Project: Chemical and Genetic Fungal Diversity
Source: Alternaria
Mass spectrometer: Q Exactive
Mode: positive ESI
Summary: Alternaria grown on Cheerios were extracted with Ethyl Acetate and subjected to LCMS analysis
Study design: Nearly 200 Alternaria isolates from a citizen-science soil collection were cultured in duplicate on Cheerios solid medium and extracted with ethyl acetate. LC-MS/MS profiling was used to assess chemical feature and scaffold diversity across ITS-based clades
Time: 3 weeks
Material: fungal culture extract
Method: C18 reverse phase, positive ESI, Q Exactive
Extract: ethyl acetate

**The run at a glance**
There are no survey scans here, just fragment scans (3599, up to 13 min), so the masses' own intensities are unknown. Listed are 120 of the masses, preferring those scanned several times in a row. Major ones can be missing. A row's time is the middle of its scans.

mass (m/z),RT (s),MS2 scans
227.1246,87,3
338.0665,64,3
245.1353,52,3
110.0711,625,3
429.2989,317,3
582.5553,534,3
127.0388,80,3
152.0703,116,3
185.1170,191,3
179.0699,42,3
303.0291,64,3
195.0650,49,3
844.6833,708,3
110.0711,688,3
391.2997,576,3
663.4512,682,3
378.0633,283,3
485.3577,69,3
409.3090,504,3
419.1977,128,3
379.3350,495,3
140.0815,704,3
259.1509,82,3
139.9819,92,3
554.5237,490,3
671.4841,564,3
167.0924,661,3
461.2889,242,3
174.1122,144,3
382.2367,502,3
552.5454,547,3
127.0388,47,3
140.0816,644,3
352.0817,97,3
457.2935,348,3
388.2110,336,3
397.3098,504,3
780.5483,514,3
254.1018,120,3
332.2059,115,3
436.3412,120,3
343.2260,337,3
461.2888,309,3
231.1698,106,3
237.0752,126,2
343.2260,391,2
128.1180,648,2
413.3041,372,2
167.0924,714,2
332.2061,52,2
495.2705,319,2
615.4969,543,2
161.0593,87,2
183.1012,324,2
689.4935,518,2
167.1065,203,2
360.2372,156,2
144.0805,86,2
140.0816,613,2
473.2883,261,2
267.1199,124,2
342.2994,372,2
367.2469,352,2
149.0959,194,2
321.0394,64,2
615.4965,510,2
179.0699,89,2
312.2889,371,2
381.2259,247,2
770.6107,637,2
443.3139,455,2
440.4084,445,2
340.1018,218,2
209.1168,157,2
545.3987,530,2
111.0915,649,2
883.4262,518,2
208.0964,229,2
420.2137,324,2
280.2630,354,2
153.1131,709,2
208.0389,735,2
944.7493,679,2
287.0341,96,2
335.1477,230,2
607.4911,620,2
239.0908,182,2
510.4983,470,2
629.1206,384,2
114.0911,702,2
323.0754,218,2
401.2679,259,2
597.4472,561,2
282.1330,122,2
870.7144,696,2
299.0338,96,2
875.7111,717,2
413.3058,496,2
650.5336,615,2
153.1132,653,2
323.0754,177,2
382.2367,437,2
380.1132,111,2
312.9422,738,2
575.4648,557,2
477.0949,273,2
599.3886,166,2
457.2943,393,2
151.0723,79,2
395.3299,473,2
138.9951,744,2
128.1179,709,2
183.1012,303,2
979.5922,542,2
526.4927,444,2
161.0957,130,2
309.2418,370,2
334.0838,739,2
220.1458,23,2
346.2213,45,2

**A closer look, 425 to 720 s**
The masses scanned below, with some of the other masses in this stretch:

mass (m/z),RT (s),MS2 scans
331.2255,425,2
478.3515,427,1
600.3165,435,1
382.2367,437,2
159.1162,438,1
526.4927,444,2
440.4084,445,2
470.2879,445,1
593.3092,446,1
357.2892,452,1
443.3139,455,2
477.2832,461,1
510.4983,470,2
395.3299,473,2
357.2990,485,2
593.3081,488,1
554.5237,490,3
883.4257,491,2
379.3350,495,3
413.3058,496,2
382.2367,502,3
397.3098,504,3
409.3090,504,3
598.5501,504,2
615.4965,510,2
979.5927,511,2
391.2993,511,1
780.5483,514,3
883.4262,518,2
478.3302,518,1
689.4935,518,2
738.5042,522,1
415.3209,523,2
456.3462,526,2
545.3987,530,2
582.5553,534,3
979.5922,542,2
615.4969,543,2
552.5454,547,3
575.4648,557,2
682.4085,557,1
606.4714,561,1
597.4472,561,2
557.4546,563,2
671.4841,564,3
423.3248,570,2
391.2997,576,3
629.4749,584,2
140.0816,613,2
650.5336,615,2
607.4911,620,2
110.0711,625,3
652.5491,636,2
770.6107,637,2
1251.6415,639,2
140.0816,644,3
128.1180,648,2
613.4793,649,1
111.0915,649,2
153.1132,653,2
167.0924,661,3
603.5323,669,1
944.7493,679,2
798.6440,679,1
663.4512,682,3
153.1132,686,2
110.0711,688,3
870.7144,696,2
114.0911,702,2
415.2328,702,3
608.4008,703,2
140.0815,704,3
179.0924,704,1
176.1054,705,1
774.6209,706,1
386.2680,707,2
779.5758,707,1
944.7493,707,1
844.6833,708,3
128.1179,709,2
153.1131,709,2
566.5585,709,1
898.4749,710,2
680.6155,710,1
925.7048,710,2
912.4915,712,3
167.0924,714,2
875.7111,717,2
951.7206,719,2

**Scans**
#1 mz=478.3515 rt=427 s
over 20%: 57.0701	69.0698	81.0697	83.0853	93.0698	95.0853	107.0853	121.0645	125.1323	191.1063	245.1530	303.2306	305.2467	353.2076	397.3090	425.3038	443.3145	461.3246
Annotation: The ion is C28H48NO5+. Confidence 1.00.
Annotated peaks:
  m/z 57.0701 C4H9+
  m/z 69.0698 C5H9+
  m/z 81.0697 C6H9+
  m/z 83.0853 C6H11+
  m/z 93.0698 C7H9+
  m/z 95.0853 C7H11+
  m/z 107.0853 C8H11+
  m/z 121.0645 C8H9O+
  m/z 125.1323 C9H17+
  m/z 191.1063 C12H15O2+
  m/z 245.1530 C16H21O2+
  m/z 303.2306 C20H31O2+
  m/z 305.2467 C20H33O2+
  m/z 397.3090 C27H41O2+
  m/z 425.3038 C28H41O3+ loss of 2 H2O + NH3
  m/z 443.3145 C28H43O4+ loss of H2O + NH3
  m/z 461.3246 C28H45O5+ loss of NH3

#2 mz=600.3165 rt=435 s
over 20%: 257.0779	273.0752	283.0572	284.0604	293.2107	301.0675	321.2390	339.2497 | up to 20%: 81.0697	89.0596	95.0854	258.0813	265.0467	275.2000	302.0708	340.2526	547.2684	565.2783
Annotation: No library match. No formula scored well. Small ions: 95.0854 C7H11+, 89.0596 C4H9O2+, 81.0697 C6H9+.

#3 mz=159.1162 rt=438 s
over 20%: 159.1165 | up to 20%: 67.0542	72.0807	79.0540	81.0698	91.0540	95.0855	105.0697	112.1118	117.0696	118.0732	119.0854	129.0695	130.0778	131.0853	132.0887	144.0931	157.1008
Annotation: The ion is C12H15+. Confidence 1.00.
Annotated peaks:
  m/z 67.0542 C5H7+ loss of C7H8
  m/z 79.0540 C6H7+ loss of C6H8
  m/z 81.0698 C6H9+ loss of C6H6
  m/z 91.0540 C7H7+ loss of C5H8
  m/z 95.0855 C7H11+ loss of C5H4
  m/z 105.0697 C8H9+ loss of C4H6
  m/z 117.0696 C9H9+ loss of C3H6
  m/z 119.0854 C9H11+ loss of C3H4
  m/z 129.0695 C10H9+ loss of C2H6
  m/z 131.0853 C10H11+ loss of C2H4
  m/z 144.0931 C11H12+•
  m/z 159.1165 C12H15+ precursor

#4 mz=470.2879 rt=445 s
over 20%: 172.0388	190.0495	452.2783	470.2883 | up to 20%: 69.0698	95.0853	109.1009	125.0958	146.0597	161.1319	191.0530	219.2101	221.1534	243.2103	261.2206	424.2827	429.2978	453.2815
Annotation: The ion is C28H40NO5+. Confidence 0.98.
Annotated peaks:
  m/z 69.0698 C5H9+
  m/z 95.0853 C7H11+
  m/z 109.1009 C8H13+
  m/z 125.0958 C8H13O+
  m/z 146.0597 C9H8NO+
  m/z 161.1319 C12H17+
  m/z 172.0388 C10H6NO2+
  m/z 190.0495 C10H8NO3+
  m/z 219.2101 C16H27+
  m/z 221.1534 C14H21O2+
  m/z 243.2103 C18H27+
  m/z 261.2206 C18H29O+
  m/z 424.2827 C27H38NO3+ loss of CH2O2
  m/z 452.2783 C28H38NO4+ loss of H2O
  m/z 470.2883 C28H40NO5+ precursor

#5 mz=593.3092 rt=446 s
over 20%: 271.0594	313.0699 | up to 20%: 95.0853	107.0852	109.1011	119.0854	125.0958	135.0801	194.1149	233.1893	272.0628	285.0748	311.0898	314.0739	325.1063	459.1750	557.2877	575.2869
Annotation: Likely formula C35H44O8 ([M+H]+, ion C35H45O8+). Confidence 0.77.
Annotated peaks:
  m/z 125.0958 C8H13O+
  m/z 135.0801 C9H11O+
  m/z 271.0594 C15H11O5+
  m/z 285.0748 C16H13O5+
  m/z 313.0699 C17H13O6+
  m/z 557.2877 C35H41O6+ loss of 2 H2O

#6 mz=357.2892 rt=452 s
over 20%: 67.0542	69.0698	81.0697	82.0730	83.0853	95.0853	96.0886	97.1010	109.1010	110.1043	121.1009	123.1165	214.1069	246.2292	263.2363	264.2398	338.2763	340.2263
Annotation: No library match. No formula scored well. Small ions: 123.1165 C9H15+, 109.1010 C8H13+, 97.1010 C7H13+, 95.0853 C7H11+, 83.0853 C6H11+, 81.0697 C6H9+, 69.0698 C5H9+, 67.0542 C5H7+.

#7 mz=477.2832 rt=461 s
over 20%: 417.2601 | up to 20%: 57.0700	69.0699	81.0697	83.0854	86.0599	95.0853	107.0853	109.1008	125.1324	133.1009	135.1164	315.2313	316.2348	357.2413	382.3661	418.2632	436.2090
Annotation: Likely formula C25H42O7 ([M+Na]+, ion C25H42NaO7+). Confidence 0.94.
Annotated peaks:
  m/z 69.0699 C5H9+
  m/z 83.0854 C6H11+
  m/z 315.2313 C21H31O2+
  m/z 417.2601 C23H38NaO5+ loss of C2H4O2

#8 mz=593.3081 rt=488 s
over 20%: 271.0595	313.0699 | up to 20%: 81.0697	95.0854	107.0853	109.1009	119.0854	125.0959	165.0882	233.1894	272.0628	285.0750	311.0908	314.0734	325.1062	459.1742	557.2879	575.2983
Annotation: Likely formula C35H44O8 ([M+H]+, ion C35H45O8+). Confidence 0.77. Class: Prenol lipids.
Annotated peaks:
  m/z 125.0959 C8H13O+
  m/z 233.1894 C16H25O+
  m/z 271.0595 C15H11O5+
  m/z 285.0750 C16H13O5+
  m/z 313.0699 C17H13O6+
  m/z 325.1062 C19H17O5+
  m/z 557.2879 C35H41O6+ loss of 2 H2O

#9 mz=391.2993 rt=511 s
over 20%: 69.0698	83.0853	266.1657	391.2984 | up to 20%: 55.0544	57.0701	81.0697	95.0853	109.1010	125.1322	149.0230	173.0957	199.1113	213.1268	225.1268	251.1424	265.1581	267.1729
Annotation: Ion formula probably C28H39O+. This ion alone may not settle the call. Confidence 0.53.
Annotated peaks:
  m/z 55.0544 C4H7+
  m/z 57.0701 C4H9+
  m/z 69.0698 C5H9+
  m/z 81.0697 C6H9+
  m/z 83.0853 C6H11+
  m/z 95.0853 C7H11+
  m/z 109.1010 C8H13+
  m/z 125.1322 C9H17+
  m/z 173.0957 C12H13O+
  m/z 199.1113 C14H15O+
  m/z 213.1268 C15H17O+
  m/z 225.1268 C16H17O+
  m/z 251.1424 C18H19O+
  m/z 265.1581 C19H21O+
  m/z 266.1657 C19H22O+•
  m/z 267.1729 C19H23O+
  m/z 391.2984 C28H39O+ precursor

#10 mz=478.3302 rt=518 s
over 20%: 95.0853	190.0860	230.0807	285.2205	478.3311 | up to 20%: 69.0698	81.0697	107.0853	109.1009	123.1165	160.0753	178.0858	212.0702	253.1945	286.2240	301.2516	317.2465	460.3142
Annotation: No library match. Formula candidates: C31H44NO3+ 0.77. If C31H44NO3+: fragments: 317.2465 C21H33O2+, 301.2516 C21H33O+, 285.2205 C20H29O+, 253.1945 C19H25+, 230.0807 C13H12NO3+, 212.0702 C13H10NO2+, 190.0860 C11H12NO2+, 178.0858 C10H12NO2+, 160.0753 C10H10NO+, 123.1165 C9H15+, 109.1009 C8H13+, 107.0853 C8H11+, 95.0853 C7H11+, 81.0697 C6H9+, 69.0698 C5H9+.

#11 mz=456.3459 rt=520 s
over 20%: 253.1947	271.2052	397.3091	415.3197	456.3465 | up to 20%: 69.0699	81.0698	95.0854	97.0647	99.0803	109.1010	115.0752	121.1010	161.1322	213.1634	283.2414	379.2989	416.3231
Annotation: Ion formula probably C29H46NO3+. Confidence 0.55.
Annotated peaks:
  m/z 69.0699 C5H9+
  m/z 81.0698 C6H9+
  m/z 95.0854 C7H11+
  m/z 97.0647 C6H9O+
  m/z 99.0803 C6H11O+
  m/z 109.1010 C8H13+
  m/z 115.0752 C6H11O2+
  m/z 161.1322 C12H17+
  m/z 213.1634 C16H21+
  m/z 253.1947 C19H25+
  m/z 271.2052 C19H27O+
  m/z 283.2414 C21H31+
  m/z 379.2989 C27H39O+ loss of C2H7NO2
  m/z 397.3091 C27H41O2+ loss of C2H5NO
  m/z 415.3197 C27H43O3+ loss of C2H3N
  m/z 456.3465 C29H46NO3+ precursor

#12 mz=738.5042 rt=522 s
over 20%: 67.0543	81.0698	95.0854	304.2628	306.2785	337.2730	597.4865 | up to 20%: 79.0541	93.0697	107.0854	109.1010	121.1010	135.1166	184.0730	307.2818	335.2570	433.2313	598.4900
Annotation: The ion is C41H73NO8P+. Confidence 0.98.
Annotated peaks:
  m/z 67.0543 C5H7+
  m/z 79.0541 C6H7+
  m/z 81.0698 C6H9+
  m/z 93.0697 C7H9+
  m/z 95.0854 C7H11+
  m/z 107.0854 C8H11+
  m/z 109.1010 C8H13+
  m/z 135.1166 C10H15+
  m/z 184.0730 C5H15NO4P+
  m/z 304.2628 C20H34NO+
  m/z 306.2785 C20H36NO+
  m/z 335.2570 C21H35O3+
  m/z 337.2730 C21H37O3+
  m/z 597.4865 C39H65O4+

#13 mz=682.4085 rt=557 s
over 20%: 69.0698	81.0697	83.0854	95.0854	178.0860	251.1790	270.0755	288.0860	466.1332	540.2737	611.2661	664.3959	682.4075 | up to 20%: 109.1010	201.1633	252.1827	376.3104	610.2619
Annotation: C36H53FN7O5+ fits the precursor's mass; [M+H]+ of C36H52FN7O5. Structure not assigned.
Annotated peaks:
  m/z 69.0698 C5H9+
  m/z 81.0697 C6H9+
  m/z 83.0854 C6H11+
  m/z 95.0854 C7H11+
  m/z 109.1010 C8H13+
  m/z 178.0860 C10H12NO2+
  m/z 201.1633 C15H21+
  m/z 251.1790 C19H23+
  m/z 270.0755 C15H12NO4+
  m/z 288.0860 C15H14NO5+
  m/z 376.3104 C23H39FN3+
  m/z 540.2737 C29H37FN4O5+•
  m/z 664.3959 C36H51FN7O4+ loss of H2O
  m/z 682.4075 C36H53FN7O5+ precursor

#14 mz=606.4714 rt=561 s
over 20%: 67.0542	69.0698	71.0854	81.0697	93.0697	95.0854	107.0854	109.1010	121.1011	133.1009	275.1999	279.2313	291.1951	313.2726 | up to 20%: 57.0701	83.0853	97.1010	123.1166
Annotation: Likely formula C36H60O6 ([M+NH4]+, ion C36H64NO6+). Confidence 0.77.
Annotated peaks:
  m/z 57.0701 C4H9+
  m/z 67.0542 C5H7+
  m/z 69.0698 C5H9+
  m/z 71.0854 C5H11+
  m/z 81.0697 C6H9+
  m/z 83.0853 C6H11+
  m/z 93.0697 C7H9+
  m/z 95.0854 C7H11+
  m/z 97.1010 C7H13+
  m/z 107.0854 C8H11+
  m/z 109.1010 C8H13+
  m/z 123.1166 C9H15+
  m/z 133.1009 C10H13+
  m/z 275.1999 C18H27O2+
  m/z 279.2313 C18H31O2+
  m/z 291.1951 C18H27O3+
  m/z 313.2726 C19H37O3+

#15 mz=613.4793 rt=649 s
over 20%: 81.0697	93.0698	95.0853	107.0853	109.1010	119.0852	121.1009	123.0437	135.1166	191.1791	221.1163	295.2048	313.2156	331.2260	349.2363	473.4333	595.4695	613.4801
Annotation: The ion is C37H66NaO5+. This ion alone may not settle the call. Confidence 0.91.
Annotated peaks:
  m/z 81.0697 C6H9+
  m/z 93.0698 C7H9+
  m/z 95.0853 C7H11+
  m/z 107.0853 C8H11+
  m/z 109.1010 C8H13+
  m/z 119.0852 C9H11+
  m/z 123.0437 C7H7O2+
  m/z 135.1166 C10H15+
  m/z 191.1791 C14H23+
  m/z 221.1163 C13H17O3+
  m/z 295.2048 C21H27O+
  m/z 313.2156 C21H29O2+
  m/z 331.2260 C21H31O3+
  m/z 349.2363 C21H33O4+
  m/z 595.4695 C37H64NaO4+ loss of H2O
  m/z 613.4801 C37H66NaO5+ precursor

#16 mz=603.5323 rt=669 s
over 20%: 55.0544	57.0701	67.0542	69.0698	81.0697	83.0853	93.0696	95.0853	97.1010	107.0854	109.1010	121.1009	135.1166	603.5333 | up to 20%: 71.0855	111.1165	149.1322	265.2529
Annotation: Likely formula C39H72O5 ([M+H-H2O]+, ion C39H71O4+). Confidence 0.95. Class: Glycerolipids.
Annotated peaks:
  m/z 55.0544 C4H7+
  m/z 57.0701 C4H9+
  m/z 67.0542 C5H7+
  m/z 69.0698 C5H9+
  m/z 71.0855 C5H11+
  m/z 81.0697 C6H9+
  m/z 83.0853 C6H11+
  m/z 93.0696 C7H9+
  m/z 95.0853 C7H11+
  m/z 97.1010 C7H13+
  m/z 107.0854 C8H11+
  m/z 109.1010 C8H13+
  m/z 111.1165 C8H15+
  m/z 135.1166 C10H15+
  m/z 149.1322 C11H17+
  m/z 265.2529 C18H33O+
  m/z 603.5333 C39H71O4+ precursor

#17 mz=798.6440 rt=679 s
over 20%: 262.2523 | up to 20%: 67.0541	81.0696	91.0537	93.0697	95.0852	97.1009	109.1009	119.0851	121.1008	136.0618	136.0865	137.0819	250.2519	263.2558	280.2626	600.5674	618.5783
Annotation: Likely formula C46H87NO9 ([M+H]+, ion C46H88NO9+). Confidence 0.93. Class: Sphingolipids.
Annotated peaks:
  m/z 67.0541 C5H7+
  m/z 81.0696 C6H9+
  m/z 91.0537 C7H7+
  m/z 93.0697 C7H9+
  m/z 95.0852 C7H11+
  m/z 97.1009 C7H13+
  m/z 109.1009 C8H13+
  m/z 119.0851 C9H11+
  m/z 250.2519 C17H32N+
  m/z 262.2523 C18H32N+
  m/z 280.2626 C18H34NO+

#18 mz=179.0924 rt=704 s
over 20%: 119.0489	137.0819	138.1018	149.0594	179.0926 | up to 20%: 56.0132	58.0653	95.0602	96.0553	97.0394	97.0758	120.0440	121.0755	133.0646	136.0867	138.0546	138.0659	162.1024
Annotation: The ion is C8H11N4O+. A better scan would help confirm this. Confidence 0.95.
Possible structures for C8H10N4O [M+H]+ (probability):
  0.12 5-methyl-3-[(5-methylpyrazol-1-yl)methyl]-1,2,4-oxadiazole, Cc1nc(Cn2nccc2C)no1
  0.04 5-methyl-3-[(3-methylpyrazol-1-yl)methyl]-1,2,4-oxadiazole, Cc1ccn(Cc2noc(C)n2)n1
  0.84 other
Annotated peaks:
  m/z 56.0132 C2H2NO+
  m/z 58.0653 C3H8N+
  m/z 95.0602 C5H7N2+ loss of C3H4N2O
  m/z 96.0553 C4H6N3+ loss of C4H5NO
  m/z 97.0394 C4H5N2O+ loss of C4H6N2
  m/z 97.0758 C5H9N2+ loss of C3H2N2O
  m/z 120.0440 C7H6NO+ loss of CH5N3
  m/z 121.0755 C7H9N2+ loss of CH2N2O
  m/z 136.0867 C7H10N3+ loss of HNCO
  m/z 137.0819 C6H9N4+ loss of C2H2O
  m/z 138.0659 C6H8N3O+ loss of C2H3N
  m/z 179.0926 C8H11N4O+ precursor

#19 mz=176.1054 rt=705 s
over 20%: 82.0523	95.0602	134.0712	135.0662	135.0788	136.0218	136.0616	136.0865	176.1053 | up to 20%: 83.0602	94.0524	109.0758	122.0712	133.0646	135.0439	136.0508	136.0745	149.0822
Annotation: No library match. No formula scored well. Small ions: 149.0822 C7H9N4+, 136.0865 C7H10N3+, 135.0662 C6H7N4+, 134.0712 C7H8N3+, 122.0712 C6H8N3+, 109.0758 C6H9N2+.

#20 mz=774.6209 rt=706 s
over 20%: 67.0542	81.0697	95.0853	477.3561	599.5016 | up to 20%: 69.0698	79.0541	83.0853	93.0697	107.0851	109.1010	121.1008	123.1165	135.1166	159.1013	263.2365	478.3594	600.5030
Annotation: Likely formula C47H80O7 ([M+NH4]+, ion C47H84NO7+). Confidence 0.76.
Annotated peaks:
  m/z 67.0542 C5H7+
  m/z 69.0698 C5H9+
  m/z 79.0541 C6H7+
  m/z 81.0697 C6H9+
  m/z 83.0853 C6H11+
  m/z 93.0697 C7H9+
  m/z 95.0853 C7H11+
  m/z 107.0851 C8H11+
  m/z 109.1010 C8H13+
  m/z 123.1165 C9H15+
  m/z 135.1166 C10H15+
  m/z 159.1013 C8H15O3+
  m/z 263.2365 C18H31O+
  m/z 477.3561 C29H49O5+
  m/z 599.5016 C39H67O4+

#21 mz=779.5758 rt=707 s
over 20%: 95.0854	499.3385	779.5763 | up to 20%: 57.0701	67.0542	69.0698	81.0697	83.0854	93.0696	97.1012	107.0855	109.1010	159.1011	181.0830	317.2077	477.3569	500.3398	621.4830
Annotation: Comes out with scan 20, and together they fit one molecule, C47H80O7, as [M+NH4]+ there and [M+Na]+ here. So this ion is probably C47H80NaO7+.
Annotated peaks:
  m/z 57.0701 C4H9+
  m/z 67.0542 C5H7+
  m/z 69.0698 C5H9+
  m/z 81.0697 C6H9+
  m/z 83.0854 C6H11+
  m/z 93.0696 C7H9+
  m/z 95.0854 C7H11+
  m/z 97.1012 C7H13+
  m/z 107.0855 C8H11+
  m/z 109.1010 C8H13+
  m/z 159.1011 C8H15O3+
  m/z 181.0830 C8H14NaO3+
  m/z 317.2077 C18H30NaO3+
  m/z 477.3569 C29H49O5+
  m/z 499.3385 C29H48NaO5+
  m/z 621.4830 C39H66NaO4+
  m/z 779.5763 C47H80NaO7+ precursor

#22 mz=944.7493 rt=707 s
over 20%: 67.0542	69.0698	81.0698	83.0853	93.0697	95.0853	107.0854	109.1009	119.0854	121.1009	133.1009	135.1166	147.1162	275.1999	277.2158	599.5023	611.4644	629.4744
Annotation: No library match. No formula scored well. Small ions: 147.1162 C11H15+, 135.1166 C10H15+, 133.1009 C10H13+, 119.0854 C9H11+, 109.1009 C8H13+, 107.0854 C8H11+, 95.0853 C7H11+, 93.0697 C7H9+, 83.0853 C6H11+, 81.0698 C6H9+, 69.0698 C5H9+, 67.0542 C5H7+.

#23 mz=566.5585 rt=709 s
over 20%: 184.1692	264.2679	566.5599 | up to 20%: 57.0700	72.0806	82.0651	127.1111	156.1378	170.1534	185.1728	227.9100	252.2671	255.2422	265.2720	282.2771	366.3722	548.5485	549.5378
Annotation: Likely formula C35H71N3O2 ([M+H]+, ion C35H72N3O2+). Confidence 0.86.
Possible structures for C35H71N3O2 [M+H]+ (probability):
  0.14 CCCCCCCCCCCCCCCCCCCC(=O)NCCCCNCCCNC(=O)CCCCCCC (in silico)
  0.86 other
Annotated peaks:
  m/z 72.0806 C4H10N+
  m/z 127.1111 C8H15O+
  m/z 156.1378 C9H18NO+
  m/z 170.1534 C10H20NO+
  m/z 184.1692 C11H22NO+
  m/z 264.2679 C18H34N+
  m/z 366.3722 C24H48NO+
  m/z 566.5599 C35H72N3O2+ precursor

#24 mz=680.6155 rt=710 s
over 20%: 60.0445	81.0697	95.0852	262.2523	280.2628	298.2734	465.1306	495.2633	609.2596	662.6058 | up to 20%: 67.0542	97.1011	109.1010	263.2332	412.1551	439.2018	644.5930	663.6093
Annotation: Likely formula C42H81NO5 ([M+H]+, ion C42H82NO5+). Confidence 0.84.
Annotated peaks:
  m/z 60.0445 C2H6NO+
  m/z 67.0542 C5H7+
  m/z 81.0697 C6H9+
  m/z 95.0852 C7H11+
  m/z 97.1011 C7H13+
  m/z 109.1010 C8H13+
  m/z 262.2523 C18H32N+
  m/z 280.2628 C18H34NO+
  m/z 298.2734 C18H36NO2+
  m/z 662.6058 C42H80NO4+ loss of H2O

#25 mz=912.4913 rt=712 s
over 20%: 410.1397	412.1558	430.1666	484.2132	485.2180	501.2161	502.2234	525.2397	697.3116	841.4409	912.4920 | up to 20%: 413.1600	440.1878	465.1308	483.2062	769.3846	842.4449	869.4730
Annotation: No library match. No formula scored well.

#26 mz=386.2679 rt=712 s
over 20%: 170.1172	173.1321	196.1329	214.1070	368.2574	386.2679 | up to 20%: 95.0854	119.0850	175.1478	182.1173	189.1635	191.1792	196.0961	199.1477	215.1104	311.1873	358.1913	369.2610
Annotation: Likely formula C24H35NO3 ([M+H]+, ion C24H36NO3+). Confidence 0.92.
Annotated peaks:
  m/z 95.0854 C7H11+
  m/z 119.0850 C9H11+
  m/z 170.1172 C9H16NO2+
  m/z 173.1321 C13H17+
  m/z 175.1478 C13H19+
  m/z 182.1173 C10H16NO2+
  m/z 189.1635 C14H21+
  m/z 191.1792 C14H23+
  m/z 196.0961 C10H14NO3+
  m/z 196.1329 C11H18NO2+
  m/z 199.1477 C15H19+
  m/z 368.2574 C24H34NO2+ loss of H2O
  m/z 386.2679 C24H36NO3+ precursor

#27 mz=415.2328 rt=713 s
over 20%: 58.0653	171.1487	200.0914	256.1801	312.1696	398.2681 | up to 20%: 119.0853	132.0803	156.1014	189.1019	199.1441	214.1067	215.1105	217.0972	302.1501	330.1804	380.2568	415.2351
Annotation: Likely Tentoxin, CC(C)CC1NC(=O)C(C)N(C)C(=O)CNC(=O)C(=Cc2ccccc2)N(C)C1=O or a close isomer (C22H30N4O4, [M+H]+). Confidence 0.71. Class: Carboxylic acids and derivatives.
Annotated peaks:
  m/z 58.0653 C3H8N+
  m/z 119.0853 C9H11+
  m/z 132.0803 C9H10N+
  m/z 156.1014 C8H14NO2+
  m/z 171.1487 C9H19N2O+
  m/z 189.1019 C11H13N2O+
  m/z 199.1441 C10H19N2O2+
  m/z 200.0914 C9H14NO4+
  m/z 214.1067 C10H16NO4+
  m/z 217.0972 C12H13N2O2+
  m/z 256.1801 C16H22N3+
  m/z 302.1501 C16H20N3O3+
  m/z 312.1696 C18H22N3O2+
  m/z 330.1804 C18H24N3O3+ loss of C4H7NO
  m/z 415.2351 C22H31N4O4+ precursor

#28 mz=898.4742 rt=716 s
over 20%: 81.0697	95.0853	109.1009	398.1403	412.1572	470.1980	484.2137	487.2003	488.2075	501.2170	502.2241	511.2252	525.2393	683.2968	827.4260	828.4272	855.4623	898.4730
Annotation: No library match. No formula scored well. Small ions: 109.1009 C8H13+, 95.0853 C7H11+, 81.0697 C6H9+.

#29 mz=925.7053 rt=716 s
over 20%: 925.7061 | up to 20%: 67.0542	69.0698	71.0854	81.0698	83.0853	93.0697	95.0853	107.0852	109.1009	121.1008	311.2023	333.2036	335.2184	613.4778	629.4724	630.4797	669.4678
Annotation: Ion formula probably C55H98NaO9+. Confidence 0.57.
Annotated peaks:
  m/z 67.0542 C5H7+
  m/z 69.0698 C5H9+
  m/z 71.0854 C5H11+
  m/z 81.0698 C6H9+
  m/z 83.0853 C6H11+
  m/z 93.0697 C7H9+
  m/z 95.0853 C7H11+
  m/z 107.0852 C8H11+
  m/z 109.1009 C8H13+
  m/z 333.2036 C18H30NaO4+
  m/z 335.2184 C18H32NaO4+
  m/z 613.4778 C37H66NaO5+
  m/z 629.4724 C37H66NaO6+
  m/z 630.4797 C37H67NaO6+•
  m/z 669.4678 C39H66NaO7+
  m/z 925.7061 C55H98NaO9+ precursor

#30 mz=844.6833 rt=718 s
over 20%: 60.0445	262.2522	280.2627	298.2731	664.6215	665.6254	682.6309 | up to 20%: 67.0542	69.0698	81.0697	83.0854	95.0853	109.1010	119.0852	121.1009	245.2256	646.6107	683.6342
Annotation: Tentatively the lipid HexCer 42:1;O4 (C48H93NO10, [M+H]+). Confidence 0.63.
Annotated peaks:
  m/z 60.0445 C2H6NO+
  m/z 67.0542 C5H7+
  m/z 69.0698 C5H9+
  m/z 81.0697 C6H9+
  m/z 83.0854 C6H11+
  m/z 95.0853 C7H11+
  m/z 109.1010 C8H13+
  m/z 119.0852 C9H11+
  m/z 245.2256 C18H29+
  m/z 262.2522 C18H32N+
  m/z 280.2627 C18H34NO+
  m/z 298.2731 C18H36NO2+
  m/z 646.6107 C42H80NO3+
  m/z 664.6215 C42H82NO4+
  m/z 682.6309 C42H84NO5+

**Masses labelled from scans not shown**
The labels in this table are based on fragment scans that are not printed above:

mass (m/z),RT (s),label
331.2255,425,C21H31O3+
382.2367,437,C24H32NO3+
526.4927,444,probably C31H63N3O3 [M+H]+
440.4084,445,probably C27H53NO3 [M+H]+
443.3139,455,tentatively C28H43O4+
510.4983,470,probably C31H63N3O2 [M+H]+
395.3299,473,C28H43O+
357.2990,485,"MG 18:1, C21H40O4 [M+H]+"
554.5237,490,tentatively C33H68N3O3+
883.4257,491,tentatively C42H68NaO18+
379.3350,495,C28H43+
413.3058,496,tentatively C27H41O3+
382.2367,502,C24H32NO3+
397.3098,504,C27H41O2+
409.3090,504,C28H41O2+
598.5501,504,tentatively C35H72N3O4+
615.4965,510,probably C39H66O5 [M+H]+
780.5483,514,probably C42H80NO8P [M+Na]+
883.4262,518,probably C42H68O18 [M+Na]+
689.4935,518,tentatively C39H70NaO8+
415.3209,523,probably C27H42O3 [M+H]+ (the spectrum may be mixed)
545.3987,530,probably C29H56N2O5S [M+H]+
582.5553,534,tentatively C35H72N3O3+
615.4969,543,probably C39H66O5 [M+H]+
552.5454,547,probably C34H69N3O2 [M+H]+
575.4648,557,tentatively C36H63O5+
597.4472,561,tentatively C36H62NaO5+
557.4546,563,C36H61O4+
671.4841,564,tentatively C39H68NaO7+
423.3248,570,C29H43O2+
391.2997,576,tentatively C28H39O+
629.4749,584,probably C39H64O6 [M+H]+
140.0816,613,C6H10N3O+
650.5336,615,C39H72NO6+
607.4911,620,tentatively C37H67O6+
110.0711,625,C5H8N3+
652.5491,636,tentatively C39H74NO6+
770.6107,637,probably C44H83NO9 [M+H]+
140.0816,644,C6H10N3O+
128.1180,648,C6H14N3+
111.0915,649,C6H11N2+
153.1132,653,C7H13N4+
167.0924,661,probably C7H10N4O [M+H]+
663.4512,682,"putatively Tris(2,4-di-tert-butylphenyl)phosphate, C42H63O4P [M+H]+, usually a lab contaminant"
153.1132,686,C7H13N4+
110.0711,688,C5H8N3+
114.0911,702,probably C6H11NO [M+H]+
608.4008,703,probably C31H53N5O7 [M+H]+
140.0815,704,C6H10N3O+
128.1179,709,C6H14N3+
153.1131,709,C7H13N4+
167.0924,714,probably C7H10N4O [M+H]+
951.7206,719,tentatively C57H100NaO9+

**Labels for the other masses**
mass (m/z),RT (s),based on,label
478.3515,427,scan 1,C28H48NO5+
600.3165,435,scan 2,not assigned
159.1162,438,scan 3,C12H15+
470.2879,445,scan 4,C28H40NO5+
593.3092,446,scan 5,probably C35H44O8 [M+H]+
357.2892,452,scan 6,not assigned
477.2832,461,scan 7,probably C25H42O7 [M+Na]+
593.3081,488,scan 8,probably C35H44O8 [M+H]+
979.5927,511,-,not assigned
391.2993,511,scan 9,tentatively C28H39O+
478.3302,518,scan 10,not assigned
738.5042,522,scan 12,C41H73NO8P+
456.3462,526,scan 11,tentatively C29H46NO3+
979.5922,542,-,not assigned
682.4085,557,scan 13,probably C36H52FN7O5 [M+H]+
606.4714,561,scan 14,probably C36H60O6 [M+NH4]+
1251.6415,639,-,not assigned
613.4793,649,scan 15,probably C37H66NaO5+
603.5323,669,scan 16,probably C39H72O5 [M+H-H2O]+
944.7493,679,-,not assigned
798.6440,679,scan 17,probably C46H87NO9 [M+H]+
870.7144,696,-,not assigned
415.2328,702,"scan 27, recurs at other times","likely Tentoxin or an isomer, C22H30N4O4 [M+H]+ (perhaps background, or a peak's tail)"
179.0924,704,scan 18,probably C8H11N4O+
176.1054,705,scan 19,not assigned
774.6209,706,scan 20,probably C47H80O7 [M+NH4]+
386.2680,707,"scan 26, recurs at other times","probably C24H35NO3 [M+H]+ (perhaps background, or a peak's tail)"
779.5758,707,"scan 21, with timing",probably [M+Na]+ of the molecule that gives 774.6209 (C47H80O7)
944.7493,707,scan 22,not assigned
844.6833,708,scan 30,"tentatively HexCer 42:1;O4, C48H93NO10 [M+H]+"
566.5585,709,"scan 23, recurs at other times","probably C35H71N3O2 [M+H]+ (perhaps background, or a peak's tail)"
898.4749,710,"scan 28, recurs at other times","not assigned (perhaps background, or a peak's tail)"
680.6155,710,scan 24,probably C42H81NO5 [M+H]+
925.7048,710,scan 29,tentatively C55H98NaO9+
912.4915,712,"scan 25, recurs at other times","not assigned (perhaps background, or a peak's tail)"
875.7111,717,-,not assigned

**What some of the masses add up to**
- At 706 s, 2 masses probably come from one molecule, C47H80O7: 774.6209 [M+NH4]+ and 779.5758 [M+Na]+.